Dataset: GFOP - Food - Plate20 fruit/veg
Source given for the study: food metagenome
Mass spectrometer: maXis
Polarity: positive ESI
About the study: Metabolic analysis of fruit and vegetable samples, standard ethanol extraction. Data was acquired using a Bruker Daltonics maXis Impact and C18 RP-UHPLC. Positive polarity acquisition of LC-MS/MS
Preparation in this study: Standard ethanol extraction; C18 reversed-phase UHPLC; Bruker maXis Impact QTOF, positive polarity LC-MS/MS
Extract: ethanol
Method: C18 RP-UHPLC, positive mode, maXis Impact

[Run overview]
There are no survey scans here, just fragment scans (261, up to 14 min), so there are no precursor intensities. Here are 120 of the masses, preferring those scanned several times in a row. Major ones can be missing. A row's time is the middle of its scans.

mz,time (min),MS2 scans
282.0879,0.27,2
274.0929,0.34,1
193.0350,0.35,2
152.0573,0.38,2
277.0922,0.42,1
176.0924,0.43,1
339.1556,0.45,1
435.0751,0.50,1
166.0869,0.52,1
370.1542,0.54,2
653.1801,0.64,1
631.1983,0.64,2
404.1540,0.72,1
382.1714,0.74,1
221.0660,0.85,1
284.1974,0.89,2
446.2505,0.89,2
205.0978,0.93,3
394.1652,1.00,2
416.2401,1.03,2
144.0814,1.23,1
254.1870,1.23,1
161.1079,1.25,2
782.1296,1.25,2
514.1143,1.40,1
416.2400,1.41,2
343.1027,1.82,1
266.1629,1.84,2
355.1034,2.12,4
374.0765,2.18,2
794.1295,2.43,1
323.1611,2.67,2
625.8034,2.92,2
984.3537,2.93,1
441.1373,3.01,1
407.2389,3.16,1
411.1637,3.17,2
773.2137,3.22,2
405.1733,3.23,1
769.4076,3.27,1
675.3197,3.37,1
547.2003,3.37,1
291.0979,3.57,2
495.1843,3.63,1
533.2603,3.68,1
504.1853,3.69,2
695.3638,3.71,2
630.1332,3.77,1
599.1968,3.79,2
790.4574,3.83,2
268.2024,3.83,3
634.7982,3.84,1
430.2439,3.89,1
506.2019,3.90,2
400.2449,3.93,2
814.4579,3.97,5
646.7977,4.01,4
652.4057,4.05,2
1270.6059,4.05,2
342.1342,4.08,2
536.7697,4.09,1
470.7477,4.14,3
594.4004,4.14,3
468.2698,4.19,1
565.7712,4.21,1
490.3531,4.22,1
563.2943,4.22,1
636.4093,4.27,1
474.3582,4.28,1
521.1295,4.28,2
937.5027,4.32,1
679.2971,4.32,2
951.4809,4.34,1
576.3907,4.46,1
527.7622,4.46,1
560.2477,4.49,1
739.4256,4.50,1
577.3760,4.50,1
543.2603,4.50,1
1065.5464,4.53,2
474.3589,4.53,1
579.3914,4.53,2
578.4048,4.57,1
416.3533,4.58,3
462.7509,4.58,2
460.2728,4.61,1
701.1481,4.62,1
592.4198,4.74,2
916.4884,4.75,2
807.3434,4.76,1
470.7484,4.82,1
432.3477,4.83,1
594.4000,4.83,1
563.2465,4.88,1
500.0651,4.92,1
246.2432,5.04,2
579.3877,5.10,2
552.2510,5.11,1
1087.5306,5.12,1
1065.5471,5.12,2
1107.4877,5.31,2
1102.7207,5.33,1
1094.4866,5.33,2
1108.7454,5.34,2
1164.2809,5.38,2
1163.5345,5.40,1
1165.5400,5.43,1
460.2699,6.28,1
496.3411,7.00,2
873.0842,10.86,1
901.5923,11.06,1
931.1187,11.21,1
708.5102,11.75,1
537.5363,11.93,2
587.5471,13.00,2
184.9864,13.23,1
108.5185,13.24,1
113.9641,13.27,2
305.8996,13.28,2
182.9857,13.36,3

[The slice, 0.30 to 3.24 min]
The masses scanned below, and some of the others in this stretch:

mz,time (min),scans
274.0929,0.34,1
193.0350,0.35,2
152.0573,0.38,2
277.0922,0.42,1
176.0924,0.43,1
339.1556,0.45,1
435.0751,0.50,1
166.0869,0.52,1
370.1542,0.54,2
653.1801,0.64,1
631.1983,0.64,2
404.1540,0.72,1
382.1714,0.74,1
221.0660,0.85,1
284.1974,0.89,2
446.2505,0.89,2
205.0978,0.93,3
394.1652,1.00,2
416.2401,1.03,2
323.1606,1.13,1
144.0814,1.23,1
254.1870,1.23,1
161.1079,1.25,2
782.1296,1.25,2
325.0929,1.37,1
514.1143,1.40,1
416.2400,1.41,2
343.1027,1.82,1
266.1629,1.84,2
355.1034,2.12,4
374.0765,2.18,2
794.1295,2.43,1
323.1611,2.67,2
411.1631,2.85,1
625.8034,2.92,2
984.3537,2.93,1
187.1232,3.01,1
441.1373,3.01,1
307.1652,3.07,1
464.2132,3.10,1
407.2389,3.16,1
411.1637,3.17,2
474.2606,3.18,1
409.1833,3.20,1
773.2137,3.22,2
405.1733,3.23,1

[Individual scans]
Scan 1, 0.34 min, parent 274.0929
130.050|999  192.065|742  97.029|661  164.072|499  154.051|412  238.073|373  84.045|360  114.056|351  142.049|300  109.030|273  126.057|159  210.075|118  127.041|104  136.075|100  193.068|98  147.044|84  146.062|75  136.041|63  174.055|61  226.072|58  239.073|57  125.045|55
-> C11H16NO7+; most likely C11H15NO7 as [M+H]+. No structure assigned.
Ranked candidates for C11H17NO8 [M+H-H2O]+: 8% O=C(O)C1CCC(=O)N1CC1(O)OCC(O)C(O)C1O; 7% N-Fructosyl pyroglutamate, O=C(O)C1CCC(=O)N1CC1(O)OC(CO)C(O)C1O; 85% none of these
Peak assignments: 238.073 C11H12NO5+; 226.072 C10H12NO5+; 192.065 C10H10NO3+; 174.055 C10H8NO2+; 164.072 C9H10NO2+; 154.051 C7H8NO3+; 147.044 C9H7O2+; 136.075 C8H10NO+; 130.050 C5H8NO3+; 125.045 C3H9O5+; 114.056 C5H8NO2+; 109.030 C6H5O2+; 97.029 C5H5O2+; 84.045 C4H6NO+

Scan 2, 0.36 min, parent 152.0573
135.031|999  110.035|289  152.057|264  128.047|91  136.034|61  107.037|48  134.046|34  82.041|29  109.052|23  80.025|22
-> Level 2: guanine | C5H5N5O | [M+H]+ | c12[nH]cnc1nc(N)nc2O.
Peak assignments: 152.057 precursor; 135.031 C5H3N4O+; 134.046 C5H4N5+; 110.035 C4H4N3O+

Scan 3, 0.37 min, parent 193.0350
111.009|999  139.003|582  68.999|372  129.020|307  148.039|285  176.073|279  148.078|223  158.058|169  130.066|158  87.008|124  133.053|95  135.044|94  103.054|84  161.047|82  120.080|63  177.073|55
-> Tentatively Citric acid, O=C(O)CC(O)(CC(=O)O)C(=O)O or a related isomer (C6H8O7, [M+H]+). Much of the strong signal is not assigned to this ion.

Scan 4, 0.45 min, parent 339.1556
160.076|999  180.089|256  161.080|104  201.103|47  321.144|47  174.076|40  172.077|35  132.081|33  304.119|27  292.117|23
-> C16H23N2O6+; most likely C16H22N2O6 as [M+H]+. No structure assigned.
Ranked candidates for C16H22N2O6 [M+H]+: 11% Oc1ccc2[nH]cc(CCNCC3(O)OCC(O)C(O)C3O)c2c1; 4% OCC1OC(O)C(NCCc2c[nH]c3ccc(O)cc23)C(O)C1O (in silico); 4% OCC1OC(NCCc2c[nH]c3ccc(O)cc23)C(O)C(O)C1O (in silico); 81% none of these
Peak assignments: 321.144 C16H21N2O5+; 201.103 C12H13N2O+; 180.089 C9H12N2O2+•; 160.076 C10H10NO+

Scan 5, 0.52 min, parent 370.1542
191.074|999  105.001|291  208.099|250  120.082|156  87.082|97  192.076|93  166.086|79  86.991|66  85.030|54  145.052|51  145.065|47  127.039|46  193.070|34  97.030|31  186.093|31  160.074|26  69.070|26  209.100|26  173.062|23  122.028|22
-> C14H28NO8S+; most likely C14H27NO8S as [M+H]+. No structure assigned.
Peak assignments: 191.074 C8H15O3S+; 145.065 C10H9O+; 127.039 C6H7O3+; 120.082 C8H10N+; 105.001 C3H5O2S+; 87.082 C5H11O+; 86.991 C3H3OS+

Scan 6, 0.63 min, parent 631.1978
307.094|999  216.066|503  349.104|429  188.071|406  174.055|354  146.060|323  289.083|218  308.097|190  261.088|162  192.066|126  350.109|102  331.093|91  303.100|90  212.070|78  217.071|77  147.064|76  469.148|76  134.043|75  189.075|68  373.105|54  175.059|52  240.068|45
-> C26H35N2O16+; most likely C26H34N2O16 as [M+H]+. No structure assigned.
Ranked candidates for C26H34N2O16 [M+H]+: 10% O=C(O)CC(NC(=O)CC1C(=O)N(C2OC(CO)C(OC3OC(CO)C(O)C(O)C3O)C(O)C2O)c2ccccc21)C(=O)O; 3% O=C(O)CC(NC(=O)Cc1cn(C2OC(CO)C(O)C(O)C2OC2OC(CO)C(O)C(O)C2O)c2cccc(O)c12)C(=O)O (in silico); 87% none of these
Peak assignments: 469.148 C20H25N2O11+; 373.105 C18H17N2O7+; 349.104 C16H17N2O7+; 331.093 C16H15N2O6+; 307.094 C14H15N2O6+; 303.100 C15H15N2O5+; 289.083 C14H13N2O5+; 261.088 C13H13N2O4+; 216.066 C12H10NO3+; 192.066 C10H10NO3+; 188.071 C11H10NO2+; 174.055 C10H8NO2+; 146.060 C9H8NO+

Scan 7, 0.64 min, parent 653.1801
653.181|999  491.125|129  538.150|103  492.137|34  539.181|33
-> Elutes with scan 6, and together they fit one molecule, C26H34N2O16, as [M+H]+ there and [M+Na]+ here. So this ion is probably C26H34N2NaO16+.
Peak assignments: 653.181 precursor; 539.181 C25H31O13+; 492.137 C19H26NO14+; 491.125 C17H26NNaO14+•

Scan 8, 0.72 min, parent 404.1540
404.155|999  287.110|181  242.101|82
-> Ion formula probably C15H27NNaO10+.
Peak assignments: 404.155 precursor; 287.110 C11H20NaO7+; 242.101 C9H17NNaO5+

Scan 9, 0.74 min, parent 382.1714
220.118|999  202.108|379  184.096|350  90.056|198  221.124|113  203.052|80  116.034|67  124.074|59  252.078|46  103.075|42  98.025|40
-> Tentatively CC(C)(COC1OC(CO)C(O)C(O)C1O)C(O)C(=O)NCCC(=O)O or a related isomer (C15H27NO10, [M+H]+). Likely class: Fatty Acyls.
Ranked candidates for C15H27NO10 [M+H]+: 24% CC(C)(COC1OC(CO)C(O)C(O)C1O)C(O)C(=O)NCCC(=O)O; 76% none of these
Peak assignments: 220.118 C9H18NO5+; 202.108 C9H16NO4+; 184.096 C9H14NO3+; 116.034 C4H6NO3+; 103.075 C5H11O2+; 98.025 C4H4NO2+

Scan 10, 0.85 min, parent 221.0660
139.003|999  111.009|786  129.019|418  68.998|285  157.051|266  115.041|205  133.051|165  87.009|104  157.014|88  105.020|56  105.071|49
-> C8H13O7+; most likely C8H12O7 as [M+H]+. No structure assigned.
Ranked candidates for C8H12O7 [M+H]+: 40% 2-(2-ethoxy-2-oxoethyl)-2-hydroxybutanedioic acid, CCOC(=O)CC(O)(CC(=O)O)C(=O)O; 4% Citronensauredimethylester, COC(=O)CC(O)(CC(=O)OC)C(=O)O; 3% 3-ethoxycarbonyl-3-hydroxypentanedioic acid, CCOC(=O)C(O)(CC(=O)O)CC(=O)O; 53% none of these
Peak assignments: 157.014 C6H5O5+; 129.019 C5H5O4+; 111.009 C5H3O3+; 105.020 C3H5O4+; 87.009 C3H3O3+; 68.998 C3HO2+

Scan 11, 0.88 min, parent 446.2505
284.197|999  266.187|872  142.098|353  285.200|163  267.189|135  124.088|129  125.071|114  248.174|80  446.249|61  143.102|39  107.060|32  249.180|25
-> C20H36N3O8+; most likely C20H35N3O8 as [M+H]+. No structure assigned.
Peak assignments: 446.249 precursor; 284.197 C14H26N3O3+; 266.187 C14H24N3O2+; 142.098 C6H12N3O+; 125.071 C6H9N2O+; 124.088 C6H10N3+

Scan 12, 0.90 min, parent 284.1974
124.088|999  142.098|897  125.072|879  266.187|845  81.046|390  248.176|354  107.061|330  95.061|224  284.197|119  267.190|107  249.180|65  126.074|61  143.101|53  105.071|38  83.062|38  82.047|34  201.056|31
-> The ion is C14H26N3O3+.
Peak assignments: 284.197 precursor; 266.187 C14H24N3O2+; 248.176 C14H22N3O+; 142.098 C6H12N3O+; 125.072 C6H9N2O+; 124.088 C6H10N3+; 107.061 C6H7N2+; 95.061 C5H7N2+; 81.046 C4H5N2+

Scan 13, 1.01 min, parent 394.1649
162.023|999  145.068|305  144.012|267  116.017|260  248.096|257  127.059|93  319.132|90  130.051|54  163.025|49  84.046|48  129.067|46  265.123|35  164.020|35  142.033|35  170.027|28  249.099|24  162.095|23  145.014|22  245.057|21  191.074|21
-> C15H28N3O7S+; most likely C15H27N3O7S as [M+H]+. No structure assigned.
Ranked candidates for C15H27N3O7S [M+H]+: 9% NC(CCC(=O)NC(CSCCCCCO)C(=O)NCC(=O)O)C(=O)O; 9% CC(C)(CCO)SCC(NC(=O)CCC(N)C(=O)O)C(=O)NCC(=O)O; 5% CCCC(O)CSCC(NC(=O)CCC(N)C(=O)O)C(=O)NCC(=O)O; 77% none of these
Peak assignments: 319.132 C13H23N2O5S+; 248.096 C10H18NO4S+; 162.023 C5H8NO3S+; 145.068 C7H13OS+; 144.012 C5H6NO2S+; 130.051 C5H8NO3+; 129.067 C5H9N2O2+; 127.059 C7H11S+; 116.017 C4H6NOS+

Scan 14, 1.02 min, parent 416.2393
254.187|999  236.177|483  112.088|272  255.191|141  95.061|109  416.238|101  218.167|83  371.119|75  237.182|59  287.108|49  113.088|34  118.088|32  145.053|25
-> C19H34N3O7+; most likely C19H33N3O7 as [M+H]+. No structure assigned.
Peak assignments: 416.238 precursor; 254.187 C13H24N3O2+; 236.177 C13H22N3O+; 112.088 C5H10N3+; 95.061 C5H7N2+

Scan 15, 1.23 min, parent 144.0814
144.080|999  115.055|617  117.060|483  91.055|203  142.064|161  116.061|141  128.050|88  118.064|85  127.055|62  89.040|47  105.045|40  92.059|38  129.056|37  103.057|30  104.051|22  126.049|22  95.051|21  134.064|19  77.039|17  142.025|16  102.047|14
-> The ion is C10H10N+. This ion alone may not settle the call.
Peak assignments: 144.080 precursor; 128.050 C9H6N+; 127.055 C10H7+; 115.055 C9H7+; 91.055 C7H7+; 89.040 C7H5+

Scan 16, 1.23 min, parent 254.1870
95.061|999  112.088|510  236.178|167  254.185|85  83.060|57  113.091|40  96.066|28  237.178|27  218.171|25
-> C13H24N3O2+; most likely C13H23N3O2 as [M+H]+. No structure assigned.
Ranked candidates for C13H23N3O2 [M+H]+: 13% CCCCCC(O)CC(=O)NCCc1cnc[nH]1 (in silico); 87% none of these
Peak assignments: 254.185 precursor; 112.088 C5H10N3+; 95.061 C5H7N2+; 83.060 C4H7N2+

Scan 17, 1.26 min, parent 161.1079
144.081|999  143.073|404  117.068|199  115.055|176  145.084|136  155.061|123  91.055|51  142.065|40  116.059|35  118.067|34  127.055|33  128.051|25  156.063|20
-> [M+H]+ of C10H12N2, probably Tryptamine, NCCc1c[nH]c2ccccc12.
Ranked candidates for C10H12N2 [M+H]+: 83% Tryptamine, NCCc1c[nH]c2ccccc12; 17% none of these
Peak assignments: 144.081 C10H10N+; 143.073 C10H9N+•; 115.055 C9H7+; 91.055 C7H7+

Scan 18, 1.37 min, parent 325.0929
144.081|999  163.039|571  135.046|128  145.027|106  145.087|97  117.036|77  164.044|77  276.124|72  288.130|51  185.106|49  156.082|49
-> Ion formula probably C15H17O8+. This ion alone may not settle the call. Much of the strong signal is not assigned to this ion.

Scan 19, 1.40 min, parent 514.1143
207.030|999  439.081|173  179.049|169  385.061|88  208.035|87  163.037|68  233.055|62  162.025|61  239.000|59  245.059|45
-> Ion formula probably C20H24N3O11S+. Likely class: Carboxylic acids and derivatives.
Peak assignments: 439.081 C18H19N2O9S+; 385.061 C16H17O9S+; 245.059 C9H13N2O4S+; 233.055 C11H9N2O4+; 207.030 C10H7O5+

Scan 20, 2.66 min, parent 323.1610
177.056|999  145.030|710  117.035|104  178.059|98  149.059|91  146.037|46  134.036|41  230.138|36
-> C16H23N2O5+; most likely C16H22N2O5 as [M+H]+. No structure assigned. Likely class: Cinnamic acids and derivatives.
Ranked candidates for C16H22N2O5 [M+H]+: 12% Feruloyl lysine, COc1cc(C=CC(=O)NCCCCC(N)C(=O)O)ccc1O (in silico); 3% COc1cc(C=CC(=O)NC(CCCCN)C(=O)O)ccc1O (in silico); 85% none of these
Peak assignments: 177.056 C10H9O3+; 145.030 C9H5O2+; 117.035 C8H5O+

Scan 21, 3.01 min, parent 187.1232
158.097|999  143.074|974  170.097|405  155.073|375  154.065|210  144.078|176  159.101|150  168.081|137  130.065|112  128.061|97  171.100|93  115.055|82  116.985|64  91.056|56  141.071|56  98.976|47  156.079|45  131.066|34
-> Tentatively Tetrahydroharman, CC1NCCc2c1[nH]c1ccccc21 (C12H14N2, [M+H]+).
Ranked candidates for C12H14N2 [M+H]+: 63% Tetrahydroharman, CC1NCCc2c1[nH]c1ccccc21; 6% 1-methyl-2,3,4,5-tetrahydro-1H-pyrido[4,3-b]indole, CC1NCCc2[nH]c3ccccc3c21; 31% none of these
Peak assignments: 170.097 C12H12N+; 158.097 C11H12N+; 155.073 C11H9N+•; 143.074 C10H9N+•; 141.071 C11H9+; 130.065 C9H8N+; 115.055 C9H7+

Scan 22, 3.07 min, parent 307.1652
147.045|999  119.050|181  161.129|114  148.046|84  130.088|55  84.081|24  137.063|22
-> C16H23N2O4+; most likely C16H22N2O4 as [M+H]+. No structure assigned.
Peak assignments: 161.129 C7H17N2O2+; 147.045 C9H7O2+; 119.050 C8H7O+

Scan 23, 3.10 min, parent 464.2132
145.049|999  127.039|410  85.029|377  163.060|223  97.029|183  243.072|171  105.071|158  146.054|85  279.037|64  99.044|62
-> Tentatively OCC1OC(OCC2OC(OCCc3ccccc3)C(O)C(O)C2O)C(O)C(O)C1O or a related isomer (C20H30O11, [M+NH4]+).
Ranked candidates for C20H30O11 [M+NH4]+: 26% OCC1OC(OCC2OC(OCCc3ccccc3)C(O)C(O)C2O)C(O)C(O)C1O; 5% Phenethyl sophoroside, OCC1OC(OC2C(OCCc3ccccc3)OC(CO)C(O)C2O)C(O)C(O)C1O; 3% CC(OC1OC(COC2OC(CO)C(O)C(O)C2O)C(O)C(O)C1O)c1ccccc1; 66% none of these
Peak assignments: 279.037 C9H11O10+; 243.072 C7H15O9+; 163.060 C6H11O5+; 145.049 C6H9O4+; 127.039 C6H7O3+; 105.071 C8H9+; 99.044 C5H7O2+; 97.029 C5H5O2+; 85.029 C4H5O2+

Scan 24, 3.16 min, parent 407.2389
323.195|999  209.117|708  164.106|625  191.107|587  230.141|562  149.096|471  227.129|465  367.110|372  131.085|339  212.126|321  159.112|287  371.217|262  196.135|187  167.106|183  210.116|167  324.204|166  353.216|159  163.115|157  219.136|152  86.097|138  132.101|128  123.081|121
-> Mass differences fit 2 H2O to 371.217. Fragments with one fitting formula: 123.081 C8H11O+, 86.097 C5H12N+. No confident formula. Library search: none.

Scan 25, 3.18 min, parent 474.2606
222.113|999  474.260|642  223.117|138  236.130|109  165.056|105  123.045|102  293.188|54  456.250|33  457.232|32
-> [M+H]+ of C25H35N3O6, probably Di-dihydrocaffeoyl spermidine, O=C(CCc1ccc(O)c(O)c1)NCCCCNCCCNC(=O)CCc1ccc(O)c(O)c1.
Ranked candidates for C25H35N3O6 [M+H]+: 80% Di-dihydrocaffeoyl spermidine, O=C(CCc1ccc(O)c(O)c1)NCCCCNCCCNC(=O)CCc1ccc(O)c(O)c1; 6% NCCCCN(CCCNC(=O)CCc1ccc(O)c(O)c1)C(=O)CCc1ccc(O)c(O)c1; 3% NCCCNCCCCN(C(=O)CCc1ccc(O)c(O)c1)C(=O)CCc1ccc(O)c(O)c1; 3% NCCCN(CCCCNC(=O)CCc1ccc(O)c(O)c1)C(=O)CCc1ccc(O)c(O)c1; 8% none of these
Peak assignments: 474.260 precursor; 293.188 C16H25N2O3+; 236.130 C13H18NO3+ (*CCCCNC(=O)CCc1ccc(O)c(O)c1); 222.113 C12H16NO3+ (*CCCNC(=O)CCc1ccc(O)c(O)c1); 165.056 C9H9O3+ (*C(=O)CCc1ccc(O)c(O)c1); 123.045 C7H7O2+ (*Cc1ccc(O)c(O)c1)

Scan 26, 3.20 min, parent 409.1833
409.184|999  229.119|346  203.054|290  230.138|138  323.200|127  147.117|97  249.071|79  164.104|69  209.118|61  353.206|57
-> C19H30NaO8+; most likely C19H30O8 as [M+Na]+. No structure assigned.
Ranked candidates for C19H30O8 [M+Na]+: 6% Citroside A, CC(=O)C=C=C1C(C)(C)CC(O)CC1(C)OC1OC(CO)C(O)C(O)C1O; 5% CC(=O)C=C(O)C1=C(C)CC(OC2OC(CO)C(O)C(O)C2O)CC1(C)C; 89% none of these
Peak assignments: 409.184 precursor; 229.119 C13H18NaO2+; 209.118 C12H17O3+; 203.054 C6H12NaO6+; 147.117 C11H15+

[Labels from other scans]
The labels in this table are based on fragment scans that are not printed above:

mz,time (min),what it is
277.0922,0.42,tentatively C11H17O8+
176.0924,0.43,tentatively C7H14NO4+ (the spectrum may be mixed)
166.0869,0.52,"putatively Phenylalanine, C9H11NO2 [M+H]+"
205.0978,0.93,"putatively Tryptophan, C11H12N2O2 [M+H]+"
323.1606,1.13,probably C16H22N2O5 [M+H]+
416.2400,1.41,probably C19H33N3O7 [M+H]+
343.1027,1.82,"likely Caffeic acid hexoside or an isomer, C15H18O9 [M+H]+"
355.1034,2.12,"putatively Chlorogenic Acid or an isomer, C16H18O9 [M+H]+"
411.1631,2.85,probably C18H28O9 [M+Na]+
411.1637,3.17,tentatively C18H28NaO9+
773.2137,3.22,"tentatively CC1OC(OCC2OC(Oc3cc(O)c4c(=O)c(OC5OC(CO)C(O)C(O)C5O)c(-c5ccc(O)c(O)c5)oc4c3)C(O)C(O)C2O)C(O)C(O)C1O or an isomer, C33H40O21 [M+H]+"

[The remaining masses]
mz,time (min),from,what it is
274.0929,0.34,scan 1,probably C11H15NO7 [M+H]+
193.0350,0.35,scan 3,"tentatively Citric acid or an isomer, C6H8O7 [M+H]+ (the spectrum may be mixed)"
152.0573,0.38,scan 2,"putatively guanine, C5H5N5O [M+H]+"
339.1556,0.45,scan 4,probably C16H22N2O6 [M+H]+
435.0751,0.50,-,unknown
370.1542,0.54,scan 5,probably C14H27NO8S [M+H]+
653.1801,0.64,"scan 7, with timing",probably [M+Na]+ of the molecule that gives 631.1983 (C26H34N2O16)
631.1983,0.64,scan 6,probably C26H34N2O16 [M+H]+
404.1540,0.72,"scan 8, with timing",probably [M+Na]+ of the molecule that gives 382.1714 (C15H27NO10)
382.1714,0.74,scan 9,"tentatively CC(C)(COC1OC(CO)C(O)C(O)C1O)C(O)C(=O)NCCC(=O)O or an isomer, C15H27NO10 [M+H]+"
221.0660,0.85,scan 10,probably C8H12O7 [M+H]+
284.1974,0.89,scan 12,C14H26N3O3+
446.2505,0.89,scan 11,probably C20H35N3O8 [M+H]+
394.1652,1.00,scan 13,probably C15H27N3O7S [M+H]+
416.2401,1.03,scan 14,probably C19H33N3O7 [M+H]+
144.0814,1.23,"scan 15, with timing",probably [M+H-NH3]+ of the molecule that gives 161.1079 (likely Tryptamine)
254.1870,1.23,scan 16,probably C13H23N3O2 [M+H]+
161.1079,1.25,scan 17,"likely Tryptamine, C10H12N2 [M+H]+"
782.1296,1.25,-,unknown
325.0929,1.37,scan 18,tentatively C15H17O8+ (the spectrum may be mixed)
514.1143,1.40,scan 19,tentatively C20H24N3O11S+
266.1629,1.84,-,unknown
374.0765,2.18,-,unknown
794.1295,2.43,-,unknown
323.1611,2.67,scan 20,probably C16H22N2O5 [M+H]+
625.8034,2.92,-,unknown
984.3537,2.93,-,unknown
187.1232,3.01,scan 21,"tentatively Tetrahydroharman, C12H14N2 [M+H]+"
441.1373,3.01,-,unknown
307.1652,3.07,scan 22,probably C16H22N2O4 [M+H]+
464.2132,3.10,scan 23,"tentatively OCC1OC(OCC2OC(OCCc3ccccc3)C(O)C(O)C2O)C(O)C(O)C1O or an isomer, C20H30O11 [M+NH4]+"
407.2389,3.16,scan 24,unknown
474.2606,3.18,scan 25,"likely Di-dihydrocaffeoyl spermidine, C25H35N3O6 [M+H]+"
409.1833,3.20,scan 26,probably C19H30O8 [M+Na]+
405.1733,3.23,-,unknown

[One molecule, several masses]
- At 0.64 min, 2 masses probably come from one molecule, C26H34N2O16: 631.1983 [M+H]+ and 653.1801 [M+Na]+.
- At 0.74 min, 2 masses probably come from one molecule, tentatively CC(C)(COC1OC(CO)C(O)C(O)C1O)C(O)C(=O)NCCC(=O)O or an isomer (C15H27NO10): 382.1714 [M+H]+ and 404.1540 [M+Na]+.
- At 1.25 min, 2 masses probably come from one molecule, likely Tryptamine (C10H12N2): 161.1079 [M+H]+ and 144.0814 [M+H-NH3]+.